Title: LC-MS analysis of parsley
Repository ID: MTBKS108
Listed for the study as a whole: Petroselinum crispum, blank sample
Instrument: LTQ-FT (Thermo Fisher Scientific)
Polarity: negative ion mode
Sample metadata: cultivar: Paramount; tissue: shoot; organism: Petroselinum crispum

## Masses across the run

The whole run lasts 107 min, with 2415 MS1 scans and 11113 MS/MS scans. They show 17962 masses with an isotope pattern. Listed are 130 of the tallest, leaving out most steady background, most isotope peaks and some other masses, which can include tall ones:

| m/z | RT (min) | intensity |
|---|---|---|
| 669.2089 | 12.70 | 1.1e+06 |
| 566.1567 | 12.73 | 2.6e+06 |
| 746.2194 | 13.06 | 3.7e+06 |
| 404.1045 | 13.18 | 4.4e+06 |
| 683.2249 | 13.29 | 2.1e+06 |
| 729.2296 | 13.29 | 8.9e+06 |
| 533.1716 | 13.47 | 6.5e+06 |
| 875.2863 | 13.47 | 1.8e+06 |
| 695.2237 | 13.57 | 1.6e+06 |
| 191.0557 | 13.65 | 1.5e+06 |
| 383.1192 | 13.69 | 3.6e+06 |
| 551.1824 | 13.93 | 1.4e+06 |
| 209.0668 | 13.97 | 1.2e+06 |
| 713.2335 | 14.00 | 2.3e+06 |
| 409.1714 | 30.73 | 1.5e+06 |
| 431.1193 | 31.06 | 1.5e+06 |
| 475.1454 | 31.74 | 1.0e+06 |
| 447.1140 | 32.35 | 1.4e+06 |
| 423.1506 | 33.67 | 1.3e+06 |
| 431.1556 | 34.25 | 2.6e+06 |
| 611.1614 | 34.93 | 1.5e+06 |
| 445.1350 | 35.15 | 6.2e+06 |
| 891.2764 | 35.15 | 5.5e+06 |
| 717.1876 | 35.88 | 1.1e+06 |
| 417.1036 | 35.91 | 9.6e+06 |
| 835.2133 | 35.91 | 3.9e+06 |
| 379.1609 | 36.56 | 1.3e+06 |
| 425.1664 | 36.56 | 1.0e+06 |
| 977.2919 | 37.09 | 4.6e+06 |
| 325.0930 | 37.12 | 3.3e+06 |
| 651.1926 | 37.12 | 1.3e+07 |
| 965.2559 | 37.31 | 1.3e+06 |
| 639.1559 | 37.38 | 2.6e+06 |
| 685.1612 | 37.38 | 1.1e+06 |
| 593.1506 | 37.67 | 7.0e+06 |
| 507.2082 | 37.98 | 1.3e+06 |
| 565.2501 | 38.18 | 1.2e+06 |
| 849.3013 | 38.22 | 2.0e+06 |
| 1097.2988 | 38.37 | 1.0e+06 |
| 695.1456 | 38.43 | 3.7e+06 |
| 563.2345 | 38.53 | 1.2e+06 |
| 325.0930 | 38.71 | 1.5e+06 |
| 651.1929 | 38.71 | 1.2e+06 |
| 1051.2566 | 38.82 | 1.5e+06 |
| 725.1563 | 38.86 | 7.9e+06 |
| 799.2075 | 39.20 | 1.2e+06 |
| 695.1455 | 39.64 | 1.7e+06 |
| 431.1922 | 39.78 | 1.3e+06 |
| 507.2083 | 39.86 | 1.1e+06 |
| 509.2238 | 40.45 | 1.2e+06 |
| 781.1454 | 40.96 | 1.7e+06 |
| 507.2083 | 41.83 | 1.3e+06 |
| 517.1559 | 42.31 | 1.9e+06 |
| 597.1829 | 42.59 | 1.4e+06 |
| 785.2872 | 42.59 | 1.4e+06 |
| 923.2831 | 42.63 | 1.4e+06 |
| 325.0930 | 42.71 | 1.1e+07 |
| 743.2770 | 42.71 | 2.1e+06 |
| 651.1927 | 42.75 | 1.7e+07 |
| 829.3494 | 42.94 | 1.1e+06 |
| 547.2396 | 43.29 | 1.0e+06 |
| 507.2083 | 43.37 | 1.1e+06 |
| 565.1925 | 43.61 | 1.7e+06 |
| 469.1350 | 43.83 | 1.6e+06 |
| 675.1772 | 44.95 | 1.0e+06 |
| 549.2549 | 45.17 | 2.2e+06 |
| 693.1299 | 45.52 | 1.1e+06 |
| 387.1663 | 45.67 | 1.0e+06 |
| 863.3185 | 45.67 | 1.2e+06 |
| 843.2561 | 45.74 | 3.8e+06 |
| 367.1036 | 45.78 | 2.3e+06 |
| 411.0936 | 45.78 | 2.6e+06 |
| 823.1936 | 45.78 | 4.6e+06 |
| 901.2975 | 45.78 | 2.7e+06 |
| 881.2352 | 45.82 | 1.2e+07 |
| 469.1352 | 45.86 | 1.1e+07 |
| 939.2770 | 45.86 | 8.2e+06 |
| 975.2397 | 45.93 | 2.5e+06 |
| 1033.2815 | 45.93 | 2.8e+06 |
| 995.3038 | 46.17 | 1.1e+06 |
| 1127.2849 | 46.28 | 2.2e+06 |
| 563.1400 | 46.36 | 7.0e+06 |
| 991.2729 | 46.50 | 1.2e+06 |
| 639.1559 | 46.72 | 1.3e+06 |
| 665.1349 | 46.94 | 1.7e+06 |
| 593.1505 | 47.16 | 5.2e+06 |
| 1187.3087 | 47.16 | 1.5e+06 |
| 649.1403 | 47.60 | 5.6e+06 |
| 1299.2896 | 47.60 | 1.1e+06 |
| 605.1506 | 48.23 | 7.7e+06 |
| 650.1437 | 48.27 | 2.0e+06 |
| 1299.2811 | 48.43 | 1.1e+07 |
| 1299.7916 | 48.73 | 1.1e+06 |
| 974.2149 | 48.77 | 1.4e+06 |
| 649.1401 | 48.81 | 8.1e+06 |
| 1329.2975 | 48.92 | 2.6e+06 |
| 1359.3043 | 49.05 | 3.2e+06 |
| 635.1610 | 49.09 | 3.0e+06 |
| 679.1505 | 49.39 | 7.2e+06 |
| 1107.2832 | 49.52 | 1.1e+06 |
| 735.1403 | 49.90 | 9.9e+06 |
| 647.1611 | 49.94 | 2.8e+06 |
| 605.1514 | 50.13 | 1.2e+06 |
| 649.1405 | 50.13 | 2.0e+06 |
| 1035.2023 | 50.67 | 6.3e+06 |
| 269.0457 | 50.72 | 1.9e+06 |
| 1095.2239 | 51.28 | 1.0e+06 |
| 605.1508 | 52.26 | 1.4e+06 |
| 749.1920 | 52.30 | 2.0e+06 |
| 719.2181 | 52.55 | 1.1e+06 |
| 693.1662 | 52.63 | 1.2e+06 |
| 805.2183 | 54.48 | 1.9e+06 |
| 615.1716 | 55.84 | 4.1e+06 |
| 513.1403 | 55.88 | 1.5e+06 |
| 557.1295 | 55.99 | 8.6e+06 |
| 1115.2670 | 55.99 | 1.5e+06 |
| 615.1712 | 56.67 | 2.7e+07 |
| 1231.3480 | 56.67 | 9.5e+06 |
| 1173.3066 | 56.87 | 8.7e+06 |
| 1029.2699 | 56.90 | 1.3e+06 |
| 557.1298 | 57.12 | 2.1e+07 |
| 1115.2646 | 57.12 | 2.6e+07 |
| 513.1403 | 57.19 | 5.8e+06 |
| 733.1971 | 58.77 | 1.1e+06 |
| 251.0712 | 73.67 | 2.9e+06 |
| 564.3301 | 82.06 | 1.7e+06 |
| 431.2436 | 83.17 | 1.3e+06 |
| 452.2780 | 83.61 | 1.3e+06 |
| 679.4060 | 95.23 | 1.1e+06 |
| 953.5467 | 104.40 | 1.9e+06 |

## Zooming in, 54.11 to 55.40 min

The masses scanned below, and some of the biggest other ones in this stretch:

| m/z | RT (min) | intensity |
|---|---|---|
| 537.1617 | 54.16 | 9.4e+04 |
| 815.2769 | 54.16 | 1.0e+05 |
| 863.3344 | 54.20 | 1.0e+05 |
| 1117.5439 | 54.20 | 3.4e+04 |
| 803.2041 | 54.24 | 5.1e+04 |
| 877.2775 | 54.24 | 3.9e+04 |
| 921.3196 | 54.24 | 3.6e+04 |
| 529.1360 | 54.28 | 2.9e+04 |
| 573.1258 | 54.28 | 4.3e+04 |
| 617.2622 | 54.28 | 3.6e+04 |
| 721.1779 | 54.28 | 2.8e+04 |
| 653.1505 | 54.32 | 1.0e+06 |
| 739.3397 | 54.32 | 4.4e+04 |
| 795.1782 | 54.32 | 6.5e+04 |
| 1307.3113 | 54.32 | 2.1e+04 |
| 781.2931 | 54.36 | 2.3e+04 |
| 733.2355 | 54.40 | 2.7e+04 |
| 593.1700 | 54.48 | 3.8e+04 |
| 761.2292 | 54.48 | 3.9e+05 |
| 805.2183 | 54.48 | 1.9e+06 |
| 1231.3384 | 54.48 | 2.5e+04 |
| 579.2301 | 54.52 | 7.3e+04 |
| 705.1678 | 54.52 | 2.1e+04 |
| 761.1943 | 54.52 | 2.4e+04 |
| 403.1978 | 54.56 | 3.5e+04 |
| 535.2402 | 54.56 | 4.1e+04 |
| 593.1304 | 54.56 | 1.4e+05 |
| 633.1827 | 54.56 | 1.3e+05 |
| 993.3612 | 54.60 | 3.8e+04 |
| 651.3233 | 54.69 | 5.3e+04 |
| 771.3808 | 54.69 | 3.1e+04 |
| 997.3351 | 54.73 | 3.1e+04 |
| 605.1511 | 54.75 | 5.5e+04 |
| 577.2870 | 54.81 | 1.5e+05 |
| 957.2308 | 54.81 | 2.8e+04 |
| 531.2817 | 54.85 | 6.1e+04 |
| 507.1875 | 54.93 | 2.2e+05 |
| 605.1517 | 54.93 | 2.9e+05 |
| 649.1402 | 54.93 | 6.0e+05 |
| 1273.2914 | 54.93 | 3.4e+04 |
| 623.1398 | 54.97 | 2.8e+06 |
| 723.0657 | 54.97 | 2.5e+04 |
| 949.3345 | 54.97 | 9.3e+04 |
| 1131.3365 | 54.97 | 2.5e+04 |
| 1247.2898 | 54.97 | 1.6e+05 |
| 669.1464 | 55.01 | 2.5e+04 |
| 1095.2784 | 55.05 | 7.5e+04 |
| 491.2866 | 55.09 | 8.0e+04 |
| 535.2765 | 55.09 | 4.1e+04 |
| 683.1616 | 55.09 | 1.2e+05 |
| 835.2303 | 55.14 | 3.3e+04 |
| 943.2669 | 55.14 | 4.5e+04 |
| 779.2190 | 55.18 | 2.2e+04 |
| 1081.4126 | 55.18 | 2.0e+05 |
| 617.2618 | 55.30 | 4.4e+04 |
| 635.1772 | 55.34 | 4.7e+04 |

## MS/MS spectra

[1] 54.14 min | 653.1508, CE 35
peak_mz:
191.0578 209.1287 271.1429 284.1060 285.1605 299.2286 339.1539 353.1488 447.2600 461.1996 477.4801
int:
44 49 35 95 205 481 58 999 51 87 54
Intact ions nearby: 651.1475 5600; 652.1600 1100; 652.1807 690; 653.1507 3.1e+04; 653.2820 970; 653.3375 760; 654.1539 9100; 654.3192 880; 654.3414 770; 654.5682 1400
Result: C32H28F3N4O4S2-; most likely C32H29F3N4O4S2 as [M-H]-. No structure assigned.

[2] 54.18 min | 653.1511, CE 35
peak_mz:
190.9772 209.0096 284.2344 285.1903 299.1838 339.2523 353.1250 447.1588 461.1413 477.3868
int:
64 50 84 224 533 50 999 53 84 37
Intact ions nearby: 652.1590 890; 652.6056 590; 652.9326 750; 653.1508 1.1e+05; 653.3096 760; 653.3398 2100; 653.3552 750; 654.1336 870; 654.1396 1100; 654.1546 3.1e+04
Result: Best ion formula, uncertain: C32H28F3N4O4S2-. A better scan would help confirm this.

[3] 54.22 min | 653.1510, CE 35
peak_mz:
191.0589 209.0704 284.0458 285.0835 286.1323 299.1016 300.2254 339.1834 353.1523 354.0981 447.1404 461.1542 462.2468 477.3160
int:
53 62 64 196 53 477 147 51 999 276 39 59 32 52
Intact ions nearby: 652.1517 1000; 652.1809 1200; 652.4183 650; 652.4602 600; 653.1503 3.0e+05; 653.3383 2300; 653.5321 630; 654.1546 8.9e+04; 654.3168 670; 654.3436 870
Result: Best ion formula, uncertain: C32H28F3N4O4S2-. A better scan would help confirm this. Estimated probability 0.73.
Ranked candidates for C32H29F3N4O4S2 [M-H]-: CCCCc1nn(-c2ccccc2C(F)(F)F)c(=O)n1Cc1ccc(-c2ccccc2S(=O)(=O)NC(=O)c2sccc2C)cc1: 0.11 | CCCCc1nn(-c2ccccc2C(F)(F)F)c(=O)n1Cc1ccc(-c2ccccc2S(=O)(=O)NC(=O)c2ccc(C)s2)cc1: 0.08 | something else: 0.81
Fragment ions: 209.0704 C5H13N4O3S-

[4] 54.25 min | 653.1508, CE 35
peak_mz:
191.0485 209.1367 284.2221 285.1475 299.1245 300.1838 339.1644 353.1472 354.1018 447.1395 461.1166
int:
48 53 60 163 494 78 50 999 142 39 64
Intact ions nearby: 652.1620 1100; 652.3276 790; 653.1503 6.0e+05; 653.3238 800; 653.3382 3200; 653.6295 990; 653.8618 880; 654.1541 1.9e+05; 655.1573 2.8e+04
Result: Best ion formula, uncertain: C32H28F3N4O4S2-. A better scan would help confirm this. Estimated probability 0.73.
Ranked candidates for C32H29F3N4O4S2 [M-H]-: CCCCc1nn(-c2ccccc2C(F)(F)F)c(=O)n1Cc1ccc(-c2ccccc2S(=O)(=O)NC(=O)c2sccc2C)cc1: 0.19 | CCCCc1nn(-c2ccccc2C(F)(F)F)c(=O)n1Cc1ccc(-c2ccccc2S(=O)(=O)NC(=O)c2ccc(C)s2)cc1: 0.06 | something else: 0.75

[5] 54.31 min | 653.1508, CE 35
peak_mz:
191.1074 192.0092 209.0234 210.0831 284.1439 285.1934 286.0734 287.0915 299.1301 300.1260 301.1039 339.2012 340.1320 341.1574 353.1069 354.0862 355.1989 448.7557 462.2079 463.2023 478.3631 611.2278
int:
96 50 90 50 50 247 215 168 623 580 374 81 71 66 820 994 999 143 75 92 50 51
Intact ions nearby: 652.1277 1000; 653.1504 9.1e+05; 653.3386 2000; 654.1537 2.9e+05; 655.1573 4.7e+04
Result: Best ion formula, uncertain: C32H28F3N4O4S2-. A better scan would help confirm this. Estimated probability 0.73.
Ranked candidates for C32H29F3N4O4S2 [M-H]-: CCCCc1nn(-c2ccccc2C(F)(F)F)c(=O)n1Cc1ccc(-c2ccccc2S(=O)(=O)NC(=O)c2sccc2C)cc1: 0.19 | CCCCc1nn(-c2ccccc2C(F)(F)F)c(=O)n1Cc1ccc(-c2ccccc2S(=O)(=O)NC(=O)c2ccc(C)s2)cc1: 0.06 | something else: 0.75
Fragment ions: 191.1074 C12H15O2- | 463.2023 C28H26F3N2O-

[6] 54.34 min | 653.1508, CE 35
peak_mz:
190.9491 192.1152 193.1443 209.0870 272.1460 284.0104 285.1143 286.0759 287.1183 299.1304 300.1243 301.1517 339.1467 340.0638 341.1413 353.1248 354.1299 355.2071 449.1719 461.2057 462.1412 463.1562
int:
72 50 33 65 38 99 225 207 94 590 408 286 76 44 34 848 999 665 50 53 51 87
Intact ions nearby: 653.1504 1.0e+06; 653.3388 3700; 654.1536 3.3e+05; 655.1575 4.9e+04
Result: Best ion formula, uncertain: C32H28F3N4O4S2-. A better scan would help confirm this. Estimated probability 0.73.
Ranked candidates for C32H29F3N4O4S2 [M-H]-: CCCCc1nn(-c2ccccc2C(F)(F)F)c(=O)n1Cc1ccc(-c2ccccc2S(=O)(=O)NC(=O)c2sccc2C)cc1: 0.19 | CCCCc1nn(-c2ccccc2C(F)(F)F)c(=O)n1Cc1ccc(-c2ccccc2S(=O)(=O)NC(=O)c2ccc(C)s2)cc1: 0.06 | something else: 0.75
Fragment ions: 461.2057 C28H27F2N2O2- | 462.1412 C29H18F2N3O-

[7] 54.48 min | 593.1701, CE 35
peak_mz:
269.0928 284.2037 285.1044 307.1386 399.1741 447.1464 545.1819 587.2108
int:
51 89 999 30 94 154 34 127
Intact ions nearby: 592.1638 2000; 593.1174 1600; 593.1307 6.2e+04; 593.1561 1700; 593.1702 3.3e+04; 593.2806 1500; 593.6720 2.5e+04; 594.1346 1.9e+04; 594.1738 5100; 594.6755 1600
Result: Ranked ion formulas (unconfirmed): C35H27F2N2O3S- 0.30. The spectrum may be mixed.

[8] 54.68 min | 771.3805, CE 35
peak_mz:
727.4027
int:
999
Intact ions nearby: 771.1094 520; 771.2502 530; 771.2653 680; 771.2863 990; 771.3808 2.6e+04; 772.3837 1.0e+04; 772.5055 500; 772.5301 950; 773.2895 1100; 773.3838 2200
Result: Best ion formula, uncertain: C38H59O16-. A better scan would help confirm this. Some main peaks are unassigned, so the spectrum may be mixed.

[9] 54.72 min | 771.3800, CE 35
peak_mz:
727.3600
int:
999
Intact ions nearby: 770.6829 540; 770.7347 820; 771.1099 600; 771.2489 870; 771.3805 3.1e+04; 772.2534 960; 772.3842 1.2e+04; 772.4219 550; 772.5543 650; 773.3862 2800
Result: Best ion formula, uncertain: C38H59O16-. A better scan would help confirm this.

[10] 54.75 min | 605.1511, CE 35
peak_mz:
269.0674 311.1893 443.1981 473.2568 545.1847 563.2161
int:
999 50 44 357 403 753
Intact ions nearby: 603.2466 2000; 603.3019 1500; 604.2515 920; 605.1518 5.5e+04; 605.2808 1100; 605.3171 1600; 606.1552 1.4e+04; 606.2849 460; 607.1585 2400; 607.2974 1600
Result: Best ion formula, uncertain: C28H29O15-. Some main peaks are unassigned, so the spectrum may be mixed.

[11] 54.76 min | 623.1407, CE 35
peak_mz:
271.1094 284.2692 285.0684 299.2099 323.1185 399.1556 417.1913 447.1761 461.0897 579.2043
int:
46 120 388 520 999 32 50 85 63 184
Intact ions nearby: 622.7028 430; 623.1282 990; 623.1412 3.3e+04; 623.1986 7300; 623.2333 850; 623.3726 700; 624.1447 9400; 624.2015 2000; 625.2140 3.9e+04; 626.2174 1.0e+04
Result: Best ion formula, uncertain: C31H27O14-. A better scan would help confirm this. Some main peaks are unassigned, so the spectrum may be mixed.

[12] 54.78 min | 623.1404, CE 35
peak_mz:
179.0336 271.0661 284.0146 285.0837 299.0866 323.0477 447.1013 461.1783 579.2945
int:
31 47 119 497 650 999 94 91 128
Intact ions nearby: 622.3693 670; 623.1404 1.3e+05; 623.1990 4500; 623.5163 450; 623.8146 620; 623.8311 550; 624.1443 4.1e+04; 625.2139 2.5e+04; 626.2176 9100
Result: Best ion formula, uncertain: C31H27O14-. Estimated probability 0.67.
Fragment ions: 271.0661 C8H15O10-

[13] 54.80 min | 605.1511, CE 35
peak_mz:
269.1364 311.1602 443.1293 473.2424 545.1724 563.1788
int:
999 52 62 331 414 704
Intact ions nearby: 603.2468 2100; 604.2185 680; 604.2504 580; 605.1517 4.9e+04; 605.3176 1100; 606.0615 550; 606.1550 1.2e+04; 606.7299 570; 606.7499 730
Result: Best ion formula, uncertain: C28H29O15-. A better scan would help confirm this. Some main peaks are unassigned, so the spectrum may be mixed.

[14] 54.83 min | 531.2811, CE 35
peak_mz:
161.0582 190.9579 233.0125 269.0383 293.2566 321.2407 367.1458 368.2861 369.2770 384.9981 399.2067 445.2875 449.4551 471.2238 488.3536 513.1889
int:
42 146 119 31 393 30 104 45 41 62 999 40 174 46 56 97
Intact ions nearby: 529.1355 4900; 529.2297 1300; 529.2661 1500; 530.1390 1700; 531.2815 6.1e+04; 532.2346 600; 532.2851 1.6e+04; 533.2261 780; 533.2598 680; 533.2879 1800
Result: Best ion formula, uncertain: C26H43O11-. Another ion of the same compound would help confirm this. Some main peaks are unassigned, so the spectrum may be mixed.

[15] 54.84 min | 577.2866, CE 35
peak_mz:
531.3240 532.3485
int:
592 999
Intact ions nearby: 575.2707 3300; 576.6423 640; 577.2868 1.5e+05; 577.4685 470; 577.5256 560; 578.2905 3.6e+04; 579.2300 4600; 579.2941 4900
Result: Ion formula C27H45O13-; adduct and structure open. A better scan would help confirm this. Some main peaks are unassigned, so the spectrum may be mixed.

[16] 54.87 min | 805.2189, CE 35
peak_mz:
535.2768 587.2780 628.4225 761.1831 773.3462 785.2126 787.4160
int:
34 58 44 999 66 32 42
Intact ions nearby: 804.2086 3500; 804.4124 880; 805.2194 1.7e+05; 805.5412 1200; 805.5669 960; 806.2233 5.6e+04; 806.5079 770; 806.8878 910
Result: Best ion formula, uncertain: C37H41O20-. A better scan would help confirm this. Some main peaks are unassigned, so the spectrum may be mixed.

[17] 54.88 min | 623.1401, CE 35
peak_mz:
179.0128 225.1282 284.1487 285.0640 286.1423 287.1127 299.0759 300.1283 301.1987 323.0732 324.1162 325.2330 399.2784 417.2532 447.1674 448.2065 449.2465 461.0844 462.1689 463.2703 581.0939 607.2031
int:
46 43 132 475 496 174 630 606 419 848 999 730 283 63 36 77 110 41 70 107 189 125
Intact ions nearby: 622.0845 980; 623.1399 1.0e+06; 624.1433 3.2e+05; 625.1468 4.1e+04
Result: Best ion formula, uncertain: C31H27O14-.

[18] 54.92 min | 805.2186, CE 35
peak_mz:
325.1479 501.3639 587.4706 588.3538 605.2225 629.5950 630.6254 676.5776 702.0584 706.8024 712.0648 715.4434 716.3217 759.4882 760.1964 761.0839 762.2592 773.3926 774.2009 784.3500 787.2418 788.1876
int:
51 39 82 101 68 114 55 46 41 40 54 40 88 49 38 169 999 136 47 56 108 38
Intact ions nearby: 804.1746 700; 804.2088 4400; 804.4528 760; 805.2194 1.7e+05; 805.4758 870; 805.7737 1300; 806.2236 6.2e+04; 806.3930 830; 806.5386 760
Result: Best ion formula, uncertain: C37H41O20-. A better scan would help confirm this. Some main peaks are unassigned, so the spectrum may be mixed.

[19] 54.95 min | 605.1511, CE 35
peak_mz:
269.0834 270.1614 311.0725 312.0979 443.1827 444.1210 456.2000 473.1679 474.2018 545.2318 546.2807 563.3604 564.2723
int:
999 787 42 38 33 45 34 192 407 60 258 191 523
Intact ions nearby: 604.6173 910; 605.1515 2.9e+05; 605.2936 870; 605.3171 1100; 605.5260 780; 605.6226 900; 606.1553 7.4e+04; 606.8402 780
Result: Best ion formula, uncertain: C28H29O15-. A better scan would help confirm this.

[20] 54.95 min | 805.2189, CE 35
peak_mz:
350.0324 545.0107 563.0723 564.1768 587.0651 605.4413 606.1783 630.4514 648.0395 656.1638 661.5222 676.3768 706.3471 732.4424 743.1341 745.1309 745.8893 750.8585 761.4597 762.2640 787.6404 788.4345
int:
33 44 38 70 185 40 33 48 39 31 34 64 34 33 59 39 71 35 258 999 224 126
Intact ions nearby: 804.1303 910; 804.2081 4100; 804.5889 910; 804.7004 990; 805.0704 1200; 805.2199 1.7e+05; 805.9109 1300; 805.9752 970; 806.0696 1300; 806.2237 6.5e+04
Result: Best ion formula, uncertain: C37H41O20-. A better scan would help confirm this. Some main peaks are unassigned, so the spectrum may be mixed.

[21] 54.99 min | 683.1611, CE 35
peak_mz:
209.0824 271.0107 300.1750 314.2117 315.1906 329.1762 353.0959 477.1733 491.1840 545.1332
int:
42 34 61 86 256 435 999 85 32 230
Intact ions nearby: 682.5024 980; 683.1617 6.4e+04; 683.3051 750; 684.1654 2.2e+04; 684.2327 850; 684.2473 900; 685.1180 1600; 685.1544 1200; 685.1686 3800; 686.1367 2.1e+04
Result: Best ion formula, uncertain: C33H31O16-. A better scan would help confirm this. Estimated probability 0.69.
Fragment ions: 209.0824 C11H13O4-

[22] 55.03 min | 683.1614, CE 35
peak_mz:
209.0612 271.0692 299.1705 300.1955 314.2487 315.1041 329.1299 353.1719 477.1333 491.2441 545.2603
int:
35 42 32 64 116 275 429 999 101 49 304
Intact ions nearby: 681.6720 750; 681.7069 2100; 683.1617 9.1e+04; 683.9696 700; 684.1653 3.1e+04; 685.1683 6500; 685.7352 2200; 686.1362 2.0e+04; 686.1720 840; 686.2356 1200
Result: Best ion formula, uncertain: C33H31O16-. A better scan would help confirm this. Some main peaks are unassigned, so the spectrum may be mixed.

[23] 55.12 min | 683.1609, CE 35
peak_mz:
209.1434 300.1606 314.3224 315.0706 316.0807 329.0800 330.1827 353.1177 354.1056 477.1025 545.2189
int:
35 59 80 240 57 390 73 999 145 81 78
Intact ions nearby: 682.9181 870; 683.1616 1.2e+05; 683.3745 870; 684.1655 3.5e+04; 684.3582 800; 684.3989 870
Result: Best ion formula, uncertain: C33H31O16-. A better scan would help confirm this. Estimated probability 0.76.
Fragment ions: 353.1177 C24H17O3- | 354.1056 C27H14O-• | 477.1025 C22H21O12-

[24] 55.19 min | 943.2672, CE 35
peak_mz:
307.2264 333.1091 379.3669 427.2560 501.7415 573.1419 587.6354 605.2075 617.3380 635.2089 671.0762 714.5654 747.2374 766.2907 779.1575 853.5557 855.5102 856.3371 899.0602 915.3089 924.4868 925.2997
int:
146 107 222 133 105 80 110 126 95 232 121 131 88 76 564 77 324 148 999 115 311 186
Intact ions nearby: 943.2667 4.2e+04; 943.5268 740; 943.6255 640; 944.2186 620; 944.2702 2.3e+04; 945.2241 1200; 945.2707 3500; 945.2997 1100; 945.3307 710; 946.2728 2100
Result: Best ion formula, uncertain: C48H47O20-. A better scan would help confirm this. Some main peaks are unassigned, so the spectrum may be mixed.

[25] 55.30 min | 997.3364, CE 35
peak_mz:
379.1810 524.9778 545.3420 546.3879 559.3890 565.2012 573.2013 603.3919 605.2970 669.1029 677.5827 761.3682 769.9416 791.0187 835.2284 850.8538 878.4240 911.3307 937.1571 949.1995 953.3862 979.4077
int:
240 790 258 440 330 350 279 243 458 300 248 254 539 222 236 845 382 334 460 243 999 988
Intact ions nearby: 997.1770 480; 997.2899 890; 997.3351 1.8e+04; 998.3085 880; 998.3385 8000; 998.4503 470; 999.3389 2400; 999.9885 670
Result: Best ion formula, uncertain: C37H61N2O29-. Some main peaks are unassigned, so the spectrum may be mixed.

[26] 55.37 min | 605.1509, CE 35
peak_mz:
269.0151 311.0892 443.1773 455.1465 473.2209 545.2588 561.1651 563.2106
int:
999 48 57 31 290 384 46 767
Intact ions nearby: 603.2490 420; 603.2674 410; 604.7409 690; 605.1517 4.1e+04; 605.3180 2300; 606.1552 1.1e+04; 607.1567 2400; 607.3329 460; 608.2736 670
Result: Best ion formula, uncertain: C28H29O15-. A better scan would help confirm this. Some main peaks are unassigned, so the spectrum may be mixed.

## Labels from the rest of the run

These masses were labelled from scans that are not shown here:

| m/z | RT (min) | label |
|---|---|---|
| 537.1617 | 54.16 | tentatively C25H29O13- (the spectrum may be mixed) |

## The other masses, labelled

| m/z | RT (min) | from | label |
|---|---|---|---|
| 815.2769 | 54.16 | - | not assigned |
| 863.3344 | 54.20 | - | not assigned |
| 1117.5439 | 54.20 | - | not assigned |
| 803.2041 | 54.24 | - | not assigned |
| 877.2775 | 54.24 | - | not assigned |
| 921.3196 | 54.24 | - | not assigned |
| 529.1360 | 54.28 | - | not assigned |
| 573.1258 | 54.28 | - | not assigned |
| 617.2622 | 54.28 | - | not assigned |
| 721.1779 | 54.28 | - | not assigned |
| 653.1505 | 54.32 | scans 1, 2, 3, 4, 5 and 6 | probably C32H29F3N4O4S2 [M-H]- |
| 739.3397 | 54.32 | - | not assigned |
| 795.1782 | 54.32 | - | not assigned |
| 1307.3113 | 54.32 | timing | probably [2M-H]- of the molecule that gives 653.1505 (C32H29F3N4O4S2) |
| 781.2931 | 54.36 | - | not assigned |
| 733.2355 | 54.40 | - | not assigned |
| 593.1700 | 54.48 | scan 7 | not assigned |
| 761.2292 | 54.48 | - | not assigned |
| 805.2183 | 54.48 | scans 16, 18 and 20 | tentatively C37H41O20- (the spectrum may be mixed) |
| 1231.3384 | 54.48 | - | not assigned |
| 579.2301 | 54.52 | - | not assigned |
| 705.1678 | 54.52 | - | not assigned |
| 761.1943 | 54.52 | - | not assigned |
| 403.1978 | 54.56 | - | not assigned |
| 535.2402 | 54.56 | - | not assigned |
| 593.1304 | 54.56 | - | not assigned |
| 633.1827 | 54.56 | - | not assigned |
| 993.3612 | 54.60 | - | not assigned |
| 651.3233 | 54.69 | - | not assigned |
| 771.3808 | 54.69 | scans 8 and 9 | tentatively C38H59O16- (the spectrum may be mixed) |
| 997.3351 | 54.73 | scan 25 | tentatively C37H61N2O29- (the spectrum may be mixed) |
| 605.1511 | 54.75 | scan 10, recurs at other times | tentatively C28H29O15- (the spectrum may be mixed) (perhaps background, or a peak's tail) |
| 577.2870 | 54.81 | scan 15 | probably C27H45O13- (the spectrum may be mixed) |
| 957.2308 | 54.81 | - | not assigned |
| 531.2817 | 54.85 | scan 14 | tentatively C26H43O11- (the spectrum may be mixed) |
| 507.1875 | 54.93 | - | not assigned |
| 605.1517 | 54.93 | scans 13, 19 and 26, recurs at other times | tentatively C28H29O15- (the spectrum may be mixed) (perhaps background, or a peak's tail) |
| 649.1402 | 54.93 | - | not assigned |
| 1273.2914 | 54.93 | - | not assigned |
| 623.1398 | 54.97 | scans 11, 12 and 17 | tentatively C31H27O14- (the spectrum may be mixed), which with 669.1464 and 1247.2898 fits [M-H]- of C31H28O14 |
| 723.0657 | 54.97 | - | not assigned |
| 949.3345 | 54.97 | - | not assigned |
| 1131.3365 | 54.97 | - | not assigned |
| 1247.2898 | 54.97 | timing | probably [2M-H]- of the molecule that gives 623.1398 (tentatively C31H28O14) |
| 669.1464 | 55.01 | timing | probably [M+HCOO]- of the molecule that gives 623.1398 (tentatively C31H28O14) |
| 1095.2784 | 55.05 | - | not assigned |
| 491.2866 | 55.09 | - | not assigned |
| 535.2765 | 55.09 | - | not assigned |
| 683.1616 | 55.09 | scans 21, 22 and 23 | tentatively C33H31O16- |
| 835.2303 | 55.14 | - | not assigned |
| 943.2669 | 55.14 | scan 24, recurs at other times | tentatively C48H47O20- (the spectrum may be mixed) (perhaps background, or a peak's tail) |
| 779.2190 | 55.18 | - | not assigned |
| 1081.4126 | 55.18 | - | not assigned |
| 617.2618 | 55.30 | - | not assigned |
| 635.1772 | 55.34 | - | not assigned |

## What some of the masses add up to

- At 54.32 min, 2 masses probably come from one molecule, C32H29F3N4O4S2: 653.1505 [M-H]- and 1307.3113 [2M-H]-.
- At 54.97 min, 3 masses probably come from one molecule, C31H28O14: 623.1398 [M-H]-, 669.1464 [M+HCOO]- and 1247.2898 [2M-H]-.